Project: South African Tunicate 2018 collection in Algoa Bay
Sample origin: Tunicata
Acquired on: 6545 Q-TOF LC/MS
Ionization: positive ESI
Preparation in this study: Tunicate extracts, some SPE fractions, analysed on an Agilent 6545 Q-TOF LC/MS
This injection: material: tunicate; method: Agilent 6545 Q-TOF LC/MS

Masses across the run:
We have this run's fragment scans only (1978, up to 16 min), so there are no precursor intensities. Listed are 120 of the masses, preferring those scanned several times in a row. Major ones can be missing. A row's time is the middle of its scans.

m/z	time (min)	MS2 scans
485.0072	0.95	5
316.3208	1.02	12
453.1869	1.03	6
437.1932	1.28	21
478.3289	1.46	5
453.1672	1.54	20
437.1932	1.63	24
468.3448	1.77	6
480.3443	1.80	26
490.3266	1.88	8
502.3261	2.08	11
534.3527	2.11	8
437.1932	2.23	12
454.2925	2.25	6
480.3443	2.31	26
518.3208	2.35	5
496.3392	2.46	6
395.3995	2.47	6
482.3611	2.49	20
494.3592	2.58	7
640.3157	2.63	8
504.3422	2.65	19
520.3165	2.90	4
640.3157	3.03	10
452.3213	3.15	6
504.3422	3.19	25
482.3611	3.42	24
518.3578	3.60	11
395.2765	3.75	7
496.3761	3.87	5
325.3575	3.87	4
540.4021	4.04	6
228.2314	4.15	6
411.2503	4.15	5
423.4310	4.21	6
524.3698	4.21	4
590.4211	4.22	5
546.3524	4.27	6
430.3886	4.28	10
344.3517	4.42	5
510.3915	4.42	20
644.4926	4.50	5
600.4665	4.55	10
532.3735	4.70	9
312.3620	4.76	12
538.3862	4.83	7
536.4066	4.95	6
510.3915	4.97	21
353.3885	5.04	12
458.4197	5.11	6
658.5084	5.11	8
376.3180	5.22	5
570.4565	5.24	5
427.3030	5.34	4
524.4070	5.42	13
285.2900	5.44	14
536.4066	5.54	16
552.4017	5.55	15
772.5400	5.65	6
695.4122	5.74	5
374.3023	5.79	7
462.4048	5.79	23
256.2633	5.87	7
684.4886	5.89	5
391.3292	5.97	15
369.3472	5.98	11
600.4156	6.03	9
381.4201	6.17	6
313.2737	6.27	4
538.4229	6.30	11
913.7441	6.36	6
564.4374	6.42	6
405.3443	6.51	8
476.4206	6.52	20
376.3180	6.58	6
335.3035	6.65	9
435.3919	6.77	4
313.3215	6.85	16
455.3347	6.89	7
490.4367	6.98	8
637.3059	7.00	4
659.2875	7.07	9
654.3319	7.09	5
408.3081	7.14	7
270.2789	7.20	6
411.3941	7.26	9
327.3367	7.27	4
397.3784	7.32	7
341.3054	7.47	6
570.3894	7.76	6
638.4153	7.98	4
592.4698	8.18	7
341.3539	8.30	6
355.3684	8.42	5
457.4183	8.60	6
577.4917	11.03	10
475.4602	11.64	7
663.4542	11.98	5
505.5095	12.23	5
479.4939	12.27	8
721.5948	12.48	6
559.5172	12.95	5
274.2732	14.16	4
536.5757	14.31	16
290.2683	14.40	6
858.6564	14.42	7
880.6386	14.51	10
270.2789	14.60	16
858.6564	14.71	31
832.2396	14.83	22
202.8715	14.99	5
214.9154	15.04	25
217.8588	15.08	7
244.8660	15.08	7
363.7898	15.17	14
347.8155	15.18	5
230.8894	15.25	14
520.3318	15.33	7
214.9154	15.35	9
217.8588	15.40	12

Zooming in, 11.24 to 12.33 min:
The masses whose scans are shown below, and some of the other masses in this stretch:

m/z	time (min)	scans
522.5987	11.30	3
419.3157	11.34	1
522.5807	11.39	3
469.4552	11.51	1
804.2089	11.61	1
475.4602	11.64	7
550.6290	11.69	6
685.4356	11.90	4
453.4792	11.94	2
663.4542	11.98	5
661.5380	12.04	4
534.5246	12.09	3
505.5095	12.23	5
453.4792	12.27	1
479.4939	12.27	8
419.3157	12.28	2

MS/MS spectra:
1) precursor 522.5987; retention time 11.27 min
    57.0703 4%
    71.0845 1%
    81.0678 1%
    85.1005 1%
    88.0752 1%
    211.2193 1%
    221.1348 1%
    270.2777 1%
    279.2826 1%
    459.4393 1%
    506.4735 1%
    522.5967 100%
Ion formula C36H76N+; adduct and structure open.

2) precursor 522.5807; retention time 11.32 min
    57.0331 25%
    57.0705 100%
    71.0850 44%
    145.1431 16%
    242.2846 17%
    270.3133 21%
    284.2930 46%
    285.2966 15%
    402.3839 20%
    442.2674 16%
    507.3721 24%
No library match. No confident formula. Low-mass fragments fit 71.0850 C5H11+, 57.0331 C3H5O+.

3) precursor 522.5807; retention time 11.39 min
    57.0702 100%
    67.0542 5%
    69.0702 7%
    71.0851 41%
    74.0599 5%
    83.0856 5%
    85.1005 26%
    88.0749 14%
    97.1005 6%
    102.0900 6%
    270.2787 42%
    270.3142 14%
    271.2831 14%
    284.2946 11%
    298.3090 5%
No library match. No confident formula. Low-mass fragments fit 97.1005 C7H13+, 88.0749 C4H10NO+, 85.1005 C6H13+, 74.0599 C3H8NO+, 71.0851 C5H11+, 69.0702 C5H9+, 57.0702 C4H9+.

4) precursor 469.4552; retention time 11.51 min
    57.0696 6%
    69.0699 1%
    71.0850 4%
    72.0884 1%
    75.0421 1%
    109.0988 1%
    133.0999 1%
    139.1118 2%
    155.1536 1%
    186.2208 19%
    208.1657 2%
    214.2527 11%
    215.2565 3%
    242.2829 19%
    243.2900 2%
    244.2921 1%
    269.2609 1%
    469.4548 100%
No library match. Candidate ion formulas, none certain: C29H61N2S+ 0.10. Low-mass fragments fit 155.1536 C9H19N2+, 139.1118 C9H15O+, 133.0999 C10H13+, 71.0850 C5H11+, 69.0699 C5H9+, 57.0696 C4H9+.

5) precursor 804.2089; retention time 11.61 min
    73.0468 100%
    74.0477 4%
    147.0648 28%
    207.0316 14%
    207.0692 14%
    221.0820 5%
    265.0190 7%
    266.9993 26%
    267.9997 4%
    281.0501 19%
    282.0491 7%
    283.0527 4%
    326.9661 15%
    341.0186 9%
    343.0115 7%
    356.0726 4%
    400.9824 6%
Reads as siloxane background ion.

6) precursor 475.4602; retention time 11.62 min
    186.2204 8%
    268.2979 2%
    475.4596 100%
Best ion formula, uncertain: C29H60N2NaO+. Another ion of the same compound would help confirm this.
Peak formulas, by exact mass:
m/z 475.4596 C29H60N2NaO+ precursor
m/z 268.2979 C18H38N+
m/z 186.2204 C12H28N+

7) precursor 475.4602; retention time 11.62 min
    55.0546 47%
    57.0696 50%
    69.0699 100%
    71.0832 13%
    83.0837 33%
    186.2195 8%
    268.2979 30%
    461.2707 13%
Best ion formula, uncertain: C29H60N2NaO+. Another ion of the same compound would help confirm this.
Peak formulas, by exact mass:
m/z 268.2979 C18H38N+
m/z 69.0699 C5H9+
m/z 57.0696 C4H9+
m/z 55.0546 C4H7+

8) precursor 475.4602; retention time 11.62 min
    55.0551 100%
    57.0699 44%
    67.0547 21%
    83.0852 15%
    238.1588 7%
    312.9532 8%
Best ion formula, uncertain: C29H60N2NaO+. Another ion of the same compound would help confirm this.

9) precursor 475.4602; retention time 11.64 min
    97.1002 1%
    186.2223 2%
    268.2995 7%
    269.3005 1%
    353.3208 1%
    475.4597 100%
Best ion formula, uncertain: C29H60N2NaO+. Another ion of the same compound would help confirm this.
Peak formulas, by exact mass:
m/z 475.4597 C29H60N2NaO+ precursor
m/z 268.2995 C18H38N+
m/z 97.1002 C7H13+

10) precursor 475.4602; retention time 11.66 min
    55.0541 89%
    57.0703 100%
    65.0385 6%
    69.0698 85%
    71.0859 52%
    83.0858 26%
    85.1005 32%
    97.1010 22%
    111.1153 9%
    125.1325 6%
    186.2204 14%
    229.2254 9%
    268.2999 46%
Best ion formula, uncertain: C29H60N2NaO+. Another ion of the same compound would help confirm this.
Peak formulas, by exact mass:
m/z 268.2999 C18H38N+
m/z 229.2254 C13H29N2O+
m/z 186.2204 C12H28N+
m/z 125.1325 C9H17+
m/z 97.1010 C7H13+
m/z 85.1005 C6H13+
m/z 83.0858 C6H11+
m/z 71.0859 C5H11+
m/z 69.0698 C5H9+
m/z 65.0385 C5H5+
m/z 57.0703 C4H9+
m/z 55.0541 C4H7+

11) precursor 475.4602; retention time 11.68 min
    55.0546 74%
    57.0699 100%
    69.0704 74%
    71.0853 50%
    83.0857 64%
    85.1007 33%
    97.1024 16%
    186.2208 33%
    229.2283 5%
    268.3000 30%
Best ion formula, uncertain: C29H60N2NaO+. Another ion of the same compound would help confirm this.
Peak formulas, by exact mass:
m/z 186.2208 C12H28N+
m/z 85.1007 C6H13+
m/z 83.0857 C6H11+
m/z 71.0853 C5H11+
m/z 69.0704 C5H9+
m/z 57.0699 C4H9+
m/z 55.0546 C4H7+

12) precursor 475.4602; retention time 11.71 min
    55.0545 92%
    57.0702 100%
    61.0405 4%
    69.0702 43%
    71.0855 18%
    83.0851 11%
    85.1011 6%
Best ion formula, uncertain: C29H60N2NaO+. Another ion of the same compound would help confirm this.
Peak formulas, by exact mass:
m/z 85.1011 C6H13+
m/z 83.0851 C6H11+
m/z 71.0855 C5H11+
m/z 69.0702 C5H9+
m/z 57.0702 C4H9+
m/z 55.0545 C4H7+

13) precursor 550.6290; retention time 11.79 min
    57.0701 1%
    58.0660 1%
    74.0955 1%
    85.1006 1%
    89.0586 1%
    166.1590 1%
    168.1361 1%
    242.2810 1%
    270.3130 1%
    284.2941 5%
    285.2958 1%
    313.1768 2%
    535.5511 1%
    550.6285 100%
Best ion formula, uncertain: C38H80N+.

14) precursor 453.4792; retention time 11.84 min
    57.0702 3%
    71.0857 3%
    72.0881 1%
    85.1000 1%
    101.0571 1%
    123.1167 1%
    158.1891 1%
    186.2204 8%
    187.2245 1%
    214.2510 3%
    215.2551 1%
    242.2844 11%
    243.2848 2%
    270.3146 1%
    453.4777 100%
Ion formula C29H61N2O+; adduct and structure open.
Peak formulas, by exact mass:
m/z 453.4777 C29H61N2O+ precursor
m/z 270.3146 C18H40N+
m/z 214.2510 C14H32N+
m/z 186.2204 C12H28N+
m/z 158.1891 C10H24N+
m/z 123.1167 C9H15+
m/z 85.1000 C6H13+
m/z 71.0857 C5H11+
m/z 57.0702 C4H9+

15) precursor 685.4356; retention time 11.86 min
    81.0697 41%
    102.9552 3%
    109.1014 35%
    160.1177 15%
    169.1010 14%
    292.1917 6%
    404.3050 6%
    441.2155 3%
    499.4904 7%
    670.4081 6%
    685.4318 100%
Likely Tris(2,4-di-tert-butylphenyl)phosphate, CC(C)(C)c1ccc(OP(=O)(Oc2ccc(C(C)(C)C)cc2C(C)(C)C)Oc2ccc(C(C)(C)C)cc2C(C)(C)C)c(C(C)(C)C)c1 (C42H63O4P, [M+Na]+). Another ion of the same compound would help confirm this.
Peak formulas, by exact mass:
m/z 685.4318 C42H63NaO4P+ precursor
m/z 670.4081 C41H60NaO4P+•
m/z 169.1010 C13H13+
m/z 109.1014 C8H13+
m/z 102.9552 HNaO3P+
m/z 81.0697 C6H9+

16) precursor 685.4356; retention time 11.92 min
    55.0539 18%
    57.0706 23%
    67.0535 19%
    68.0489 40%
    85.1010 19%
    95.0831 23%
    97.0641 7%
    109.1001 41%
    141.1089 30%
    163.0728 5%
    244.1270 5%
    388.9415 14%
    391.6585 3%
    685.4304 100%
Likely Tris(2,4-di-tert-butylphenyl)phosphate, CC(C)(C)c1ccc(OP(=O)(Oc2ccc(C(C)(C)C)cc2C(C)(C)C)Oc2ccc(C(C)(C)C)cc2C(C)(C)C)c(C(C)(C)C)c1 (C42H63O4P, [M+Na]+). Another ion of the same compound would help confirm this.
Peak formulas, by exact mass:
m/z 685.4304 C42H63NaO4P+ precursor
m/z 109.1001 C8H13+
m/z 97.0641 C6H9O+
m/z 85.1010 C6H13+
m/z 67.0535 C5H7+
m/z 57.0706 C4H9+
m/z 55.0539 C4H7+

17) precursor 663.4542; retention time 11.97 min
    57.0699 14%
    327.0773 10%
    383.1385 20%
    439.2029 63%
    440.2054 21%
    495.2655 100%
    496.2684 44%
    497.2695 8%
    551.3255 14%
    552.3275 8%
Comes out with scan 15, and the two masses fit one molecule, C42H63O4P, as [M+Na]+ there and [M+H]+ here. Likely Tris(2,4-di-tert-butylphenyl)phosphate, CC(C)(C)c1ccc(OP(=O)(Oc2ccc(C(C)(C)C)cc2C(C)(C)C)Oc2ccc(C(C)(C)C)cc2C(C)(C)C)c(C(C)(C)C)c1 (C42H63O4P, [M+H]+).
Peak formulas, by exact mass:
m/z 551.3255 C34H48O4P+
m/z 495.2655 C30H40O4P+
m/z 439.2029 C26H32O4P+
m/z 383.1385 C22H24O4P+
m/z 327.0773 C18H16O4P+
m/z 57.0699 C4H9+
Structure candidates for C42H63O4P [M+H]+, most likely first:
Tris(2,4-di-tert-butylphenyl)phosphate, CC(C)(C)c1ccc(OP(=O)(Oc2ccc(C(C)(C)C)cc2C(C)(C)C)Oc2ccc(C(C)(C)C)cc2C(C)(C)C)c(C(C)(C)C)c1: 0.82
not listed: 0.18

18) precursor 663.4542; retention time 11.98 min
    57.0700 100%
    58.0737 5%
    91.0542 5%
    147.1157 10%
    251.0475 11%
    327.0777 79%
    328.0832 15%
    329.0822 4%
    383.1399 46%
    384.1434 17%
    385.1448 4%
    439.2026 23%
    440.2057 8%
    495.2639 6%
Comes out with scan 15, and the two masses fit one molecule, C42H63O4P, as [M+Na]+ there and [M+H]+ here. The ion is then C42H64O4P+.
Peak formulas, by exact mass:
m/z 495.2639 C30H40O4P+
m/z 439.2026 C26H32O4P+
m/z 383.1399 C22H24O4P+
m/z 147.1157 C11H15+
m/z 91.0542 C7H7+
m/z 57.0700 C4H9+
Structure candidates for C42H63O4P [M+H]+, most likely first:
Tris(2,4-di-tert-butylphenyl)phosphate, CC(C)(C)c1ccc(OP(=O)(Oc2ccc(C(C)(C)C)cc2C(C)(C)C)Oc2ccc(C(C)(C)C)cc2C(C)(C)C)c(C(C)(C)C)c1: 0.47
tris[2-(2,4,4-trimethylpentan-2-yl)phenyl] phosphate, CC(C)(C)CC(C)(C)c1ccccc1OP(=O)(Oc1ccccc1C(C)(C)CC(C)(C)C)Oc1ccccc1C(C)(C)CC(C)(C)C: 0.05
not listed: 0.48

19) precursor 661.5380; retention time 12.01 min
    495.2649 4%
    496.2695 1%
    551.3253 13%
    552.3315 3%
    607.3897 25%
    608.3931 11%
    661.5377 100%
Best ion formula, uncertain: C39H74NaO6+. A better scan would help confirm this.

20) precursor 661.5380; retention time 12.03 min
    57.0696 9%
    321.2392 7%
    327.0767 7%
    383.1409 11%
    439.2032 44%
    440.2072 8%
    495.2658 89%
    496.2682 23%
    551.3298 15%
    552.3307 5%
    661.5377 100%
Best ion formula, uncertain: C39H74NaO6+. Some main peaks are unassigned, so the spectrum may be mixed.

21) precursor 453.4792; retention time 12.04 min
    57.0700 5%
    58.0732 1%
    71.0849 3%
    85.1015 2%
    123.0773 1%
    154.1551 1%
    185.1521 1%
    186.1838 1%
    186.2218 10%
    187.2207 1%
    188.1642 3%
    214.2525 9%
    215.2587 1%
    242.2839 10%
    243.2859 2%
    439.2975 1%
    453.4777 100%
[M+H]+ of C29H60N2O; probably 1-dodecyl-3-hexadecylurea, CCCCCCCCCCCCCCCCNC(=O)NCCCCCCCCCCCC or a near isomer. Class: Organic carbonic acids and derivatives.
Peak formulas, by exact mass:
m/z 453.4777 C29H61N2O+ precursor
m/z 242.2839 C16H36N+
m/z 214.2525 C14H32N+
m/z 186.1838 C11H24NO+
m/z 85.1015 C6H13+
m/z 71.0849 C5H11+
m/z 57.0700 C4H9+

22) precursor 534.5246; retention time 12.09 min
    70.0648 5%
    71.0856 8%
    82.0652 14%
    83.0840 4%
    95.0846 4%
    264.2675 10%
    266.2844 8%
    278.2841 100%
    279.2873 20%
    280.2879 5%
C35H68NO2+; most likely C35H69NO3 as [M+H-H2O]+. No structure assigned.
Peak formulas, by exact mass:
m/z 278.2841 C19H36N+
m/z 264.2675 C18H34N+
m/z 95.0846 C7H11+
m/z 82.0652 C5H8N+
m/z 71.0856 C5H11+
m/z 70.0648 C4H8N+

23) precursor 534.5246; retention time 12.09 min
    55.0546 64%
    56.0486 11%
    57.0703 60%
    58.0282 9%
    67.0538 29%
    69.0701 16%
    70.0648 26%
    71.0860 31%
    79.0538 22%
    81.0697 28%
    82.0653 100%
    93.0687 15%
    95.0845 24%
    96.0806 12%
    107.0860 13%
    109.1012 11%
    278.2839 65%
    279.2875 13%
C35H68NO2+; most likely C35H69NO3 as [M+H-H2O]+. No structure assigned.
Peak formulas, by exact mass:
m/z 278.2839 C19H36N+
m/z 109.1012 C8H13+
m/z 107.0860 C8H11+
m/z 96.0806 C6H10N+
m/z 95.0845 C7H11+
m/z 93.0687 C7H9+
m/z 82.0653 C5H8N+
m/z 81.0697 C6H9+
m/z 79.0538 C6H7+
m/z 71.0860 C5H11+
m/z 70.0648 C4H8N+
m/z 69.0701 C5H9+
m/z 67.0538 C5H7+
m/z 58.0282 C2H4NO+
m/z 57.0703 C4H9+
m/z 56.0486 C3H6N+
m/z 55.0546 C4H7+

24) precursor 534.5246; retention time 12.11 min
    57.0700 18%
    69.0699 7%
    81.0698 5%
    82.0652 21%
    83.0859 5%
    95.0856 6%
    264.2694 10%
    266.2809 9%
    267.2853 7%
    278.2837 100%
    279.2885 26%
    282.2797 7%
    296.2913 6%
C35H68NO2+; most likely C35H69NO3 as [M+H-H2O]+. No structure assigned. Class: Sphingolipids.
Peak formulas, by exact mass:
m/z 278.2837 C19H36N+
m/z 95.0856 C7H11+
m/z 83.0859 C6H11+
m/z 82.0652 C5H8N+
m/z 81.0698 C6H9+
m/z 69.0699 C5H9+
m/z 57.0700 C4H9+

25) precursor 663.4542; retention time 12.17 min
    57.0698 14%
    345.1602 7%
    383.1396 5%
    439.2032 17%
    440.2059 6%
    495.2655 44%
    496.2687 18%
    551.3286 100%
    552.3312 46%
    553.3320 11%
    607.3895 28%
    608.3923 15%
This mass peaks at the same time as that of scan 15, and together they fit one molecule, C42H63O4P, as [M+Na]+ there and [M+H]+ here. Neutral formula C42H63O4P ([M+H]+); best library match Tris(2,4-di-tert-butylphenyl)phosphate, SMILES CC(C)(C)c1ccc(OP(=O)(Oc2ccc(C(C)(C)C)cc2C(C)(C)C)Oc2ccc(C(C)(C)C)cc2C(C)(C)C)c(C(C)(C)C)c1. Isomers are not excluded.
Peak formulas, by exact mass:
m/z 607.3895 C38H56O4P+ (C4H8 lost)
m/z 551.3286 C34H48O4P+
m/z 495.2655 C30H40O4P+
m/z 439.2032 C26H32O4P+
m/z 383.1396 C22H24O4P+

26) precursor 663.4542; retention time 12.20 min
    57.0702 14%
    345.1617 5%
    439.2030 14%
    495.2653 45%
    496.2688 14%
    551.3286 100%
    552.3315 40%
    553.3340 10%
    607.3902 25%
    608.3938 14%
This mass peaks at the same time as that of scan 15, and together they fit one molecule, C42H63O4P, as [M+Na]+ there and [M+H]+ here. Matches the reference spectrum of Tris(2,4-di-tert-butylphenyl)phosphate. Formula C42H63O4P, ion [M+H]+, structure CC(C)(C)c1ccc(OP(=O)(Oc2ccc(C(C)(C)C)cc2C(C)(C)C)Oc2ccc(C(C)(C)C)cc2C(C)(C)C)c(C(C)(C)C)c1. Regioisomers cannot be ruled out by MS2.
Peak formulas, by exact mass:
m/z 608.3938 C38H57O4P+•
m/z 607.3902 C38H56O4P+ (C4H8 lost)
m/z 551.3286 C34H48O4P+
m/z 495.2653 C30H40O4P+
m/z 439.2030 C26H32O4P+

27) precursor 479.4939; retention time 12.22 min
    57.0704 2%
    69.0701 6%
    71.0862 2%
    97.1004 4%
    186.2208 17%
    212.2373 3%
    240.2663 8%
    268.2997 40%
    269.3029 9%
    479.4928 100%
C31H63N2O+; most likely C31H62N2O as [M+H]+. No structure assigned.
Peak formulas, by exact mass:
m/z 479.4928 C31H63N2O+ precursor
m/z 268.2997 C18H38N+
m/z 240.2663 C16H34N+
m/z 212.2373 C14H30N+
m/z 186.2208 C12H28N+
m/z 97.1004 C7H13+
m/z 71.0862 C5H11+
m/z 69.0701 C5H9+
m/z 57.0704 C4H9+
Structure candidates for C31H62N2O [M+H]+, most likely first:
CCCCCCCCC=CCCCCCCCCNC(=O)NCCCCCCCCCCCC (in silico): 0.18
not listed: 0.82

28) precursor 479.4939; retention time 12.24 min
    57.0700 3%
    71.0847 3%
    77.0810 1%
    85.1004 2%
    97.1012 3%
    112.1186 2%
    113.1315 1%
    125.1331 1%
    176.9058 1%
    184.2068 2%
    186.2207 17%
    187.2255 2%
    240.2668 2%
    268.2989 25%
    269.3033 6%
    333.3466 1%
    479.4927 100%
C31H63N2O+; most likely C31H62N2O as [M+H]+. No structure assigned.
Peak formulas, by exact mass:
m/z 479.4927 C31H63N2O+ precursor
m/z 268.2989 C18H38N+
m/z 240.2668 C16H34N+
m/z 186.2207 C12H28N+
m/z 113.1315 C8H17+
m/z 97.1012 C7H13+
m/z 85.1004 C6H13+
m/z 71.0847 C5H11+
m/z 57.0700 C4H9+
Structure candidates for C31H62N2O [M+H]+, most likely first:
CCCCCCCCC=CCCCCCCCCNC(=O)NCCCCCCCCCCCC (in silico): 0.18
not listed: 0.82

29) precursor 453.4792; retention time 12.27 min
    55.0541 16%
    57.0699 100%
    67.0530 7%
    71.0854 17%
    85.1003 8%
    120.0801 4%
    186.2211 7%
Ion formula C29H61N2O+; adduct and structure open.
Peak formulas, by exact mass:
m/z 186.2211 C12H28N+
m/z 85.1003 C6H13+
m/z 71.0854 C5H11+
m/z 67.0530 C5H7+
m/z 57.0699 C4H9+
m/z 55.0541 C4H7+

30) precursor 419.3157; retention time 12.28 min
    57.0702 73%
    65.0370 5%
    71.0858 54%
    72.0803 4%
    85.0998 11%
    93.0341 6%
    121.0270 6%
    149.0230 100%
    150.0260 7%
Neutral formula C26H42O4 ([M+H]+); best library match Diisononyl phthalate, SMILES CC(C)CCCCCCOC(=O)c1ccccc1C(=O)OCCCCCCC(C)C. Stereochemistry is not determined.
Peak formulas, by exact mass:
m/z 149.0230 C8H5O3+
m/z 121.0270 C7H5O2+
m/z 71.0858 C5H11+
m/z 57.0702 C4H9+

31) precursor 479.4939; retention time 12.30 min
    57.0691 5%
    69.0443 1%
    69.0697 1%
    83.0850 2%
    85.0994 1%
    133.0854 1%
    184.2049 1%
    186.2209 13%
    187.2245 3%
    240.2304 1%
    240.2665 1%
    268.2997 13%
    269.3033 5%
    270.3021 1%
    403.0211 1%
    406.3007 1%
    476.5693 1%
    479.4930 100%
C31H63N2O+; most likely C31H62N2O as [M+H]+. No structure assigned.
Peak formulas, by exact mass:
m/z 479.4930 C31H63N2O+ precursor
m/z 268.2997 C18H38N+
m/z 240.2665 C16H34N+
m/z 240.2304 C15H30NO+
m/z 186.2209 C12H28N+
m/z 184.2049 C12H26N+
m/z 83.0850 C6H11+
m/z 69.0697 C5H9+
m/z 69.0443 C3H5N2+
m/z 57.0691 C4H9+
Structure candidates for C31H62N2O [M+H]+, most likely first:
CCCCCCCCC=CCCCCCCCCNC(=O)NCCCCCCCCCCCC (in silico): 0.18
not listed: 0.82

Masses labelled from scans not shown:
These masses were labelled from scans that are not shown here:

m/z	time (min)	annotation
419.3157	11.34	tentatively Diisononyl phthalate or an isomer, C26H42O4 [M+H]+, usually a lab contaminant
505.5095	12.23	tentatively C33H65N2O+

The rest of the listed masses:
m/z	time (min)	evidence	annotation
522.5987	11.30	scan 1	probably C36H76N+
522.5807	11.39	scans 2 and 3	no label
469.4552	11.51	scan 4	no label
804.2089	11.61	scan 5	probably a siloxane background ion
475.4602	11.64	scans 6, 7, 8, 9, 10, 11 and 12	tentatively C29H60N2NaO+
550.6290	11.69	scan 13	tentatively C38H80N+
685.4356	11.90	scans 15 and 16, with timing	probably [M+Na]+ of the molecule that gives 663.4542 (likely Tris(2,4-di-tert-butylphenyl)phosphate), usually a lab contaminant
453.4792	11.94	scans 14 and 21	likely 1-dodecyl-3-hexadecylurea or an isomer, C29H60N2O [M+H]+, usually a lab contaminant
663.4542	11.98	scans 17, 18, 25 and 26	likely Tris(2,4-di-tert-butylphenyl)phosphate, C42H63O4P [M+H]+, usually a lab contaminant
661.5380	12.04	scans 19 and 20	tentatively C39H74NaO6+
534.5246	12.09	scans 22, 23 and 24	probably C35H69NO3 [M+H-H2O]+
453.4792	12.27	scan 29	C29H61N2O+
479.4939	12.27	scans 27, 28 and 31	probably C31H62N2O [M+H]+
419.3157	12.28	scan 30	putatively Diisononyl phthalate or an isomer, C26H42O4 [M+H]+, usually a lab contaminant

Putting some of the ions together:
- At 11.98 min, 2 masses probably come from one molecule, likely Tris(2,4-di-tert-butylphenyl)phosphate (C42H63O4P), usually a lab contaminant: 663.4542 [M+H]+ and 685.4356 [M+Na]+.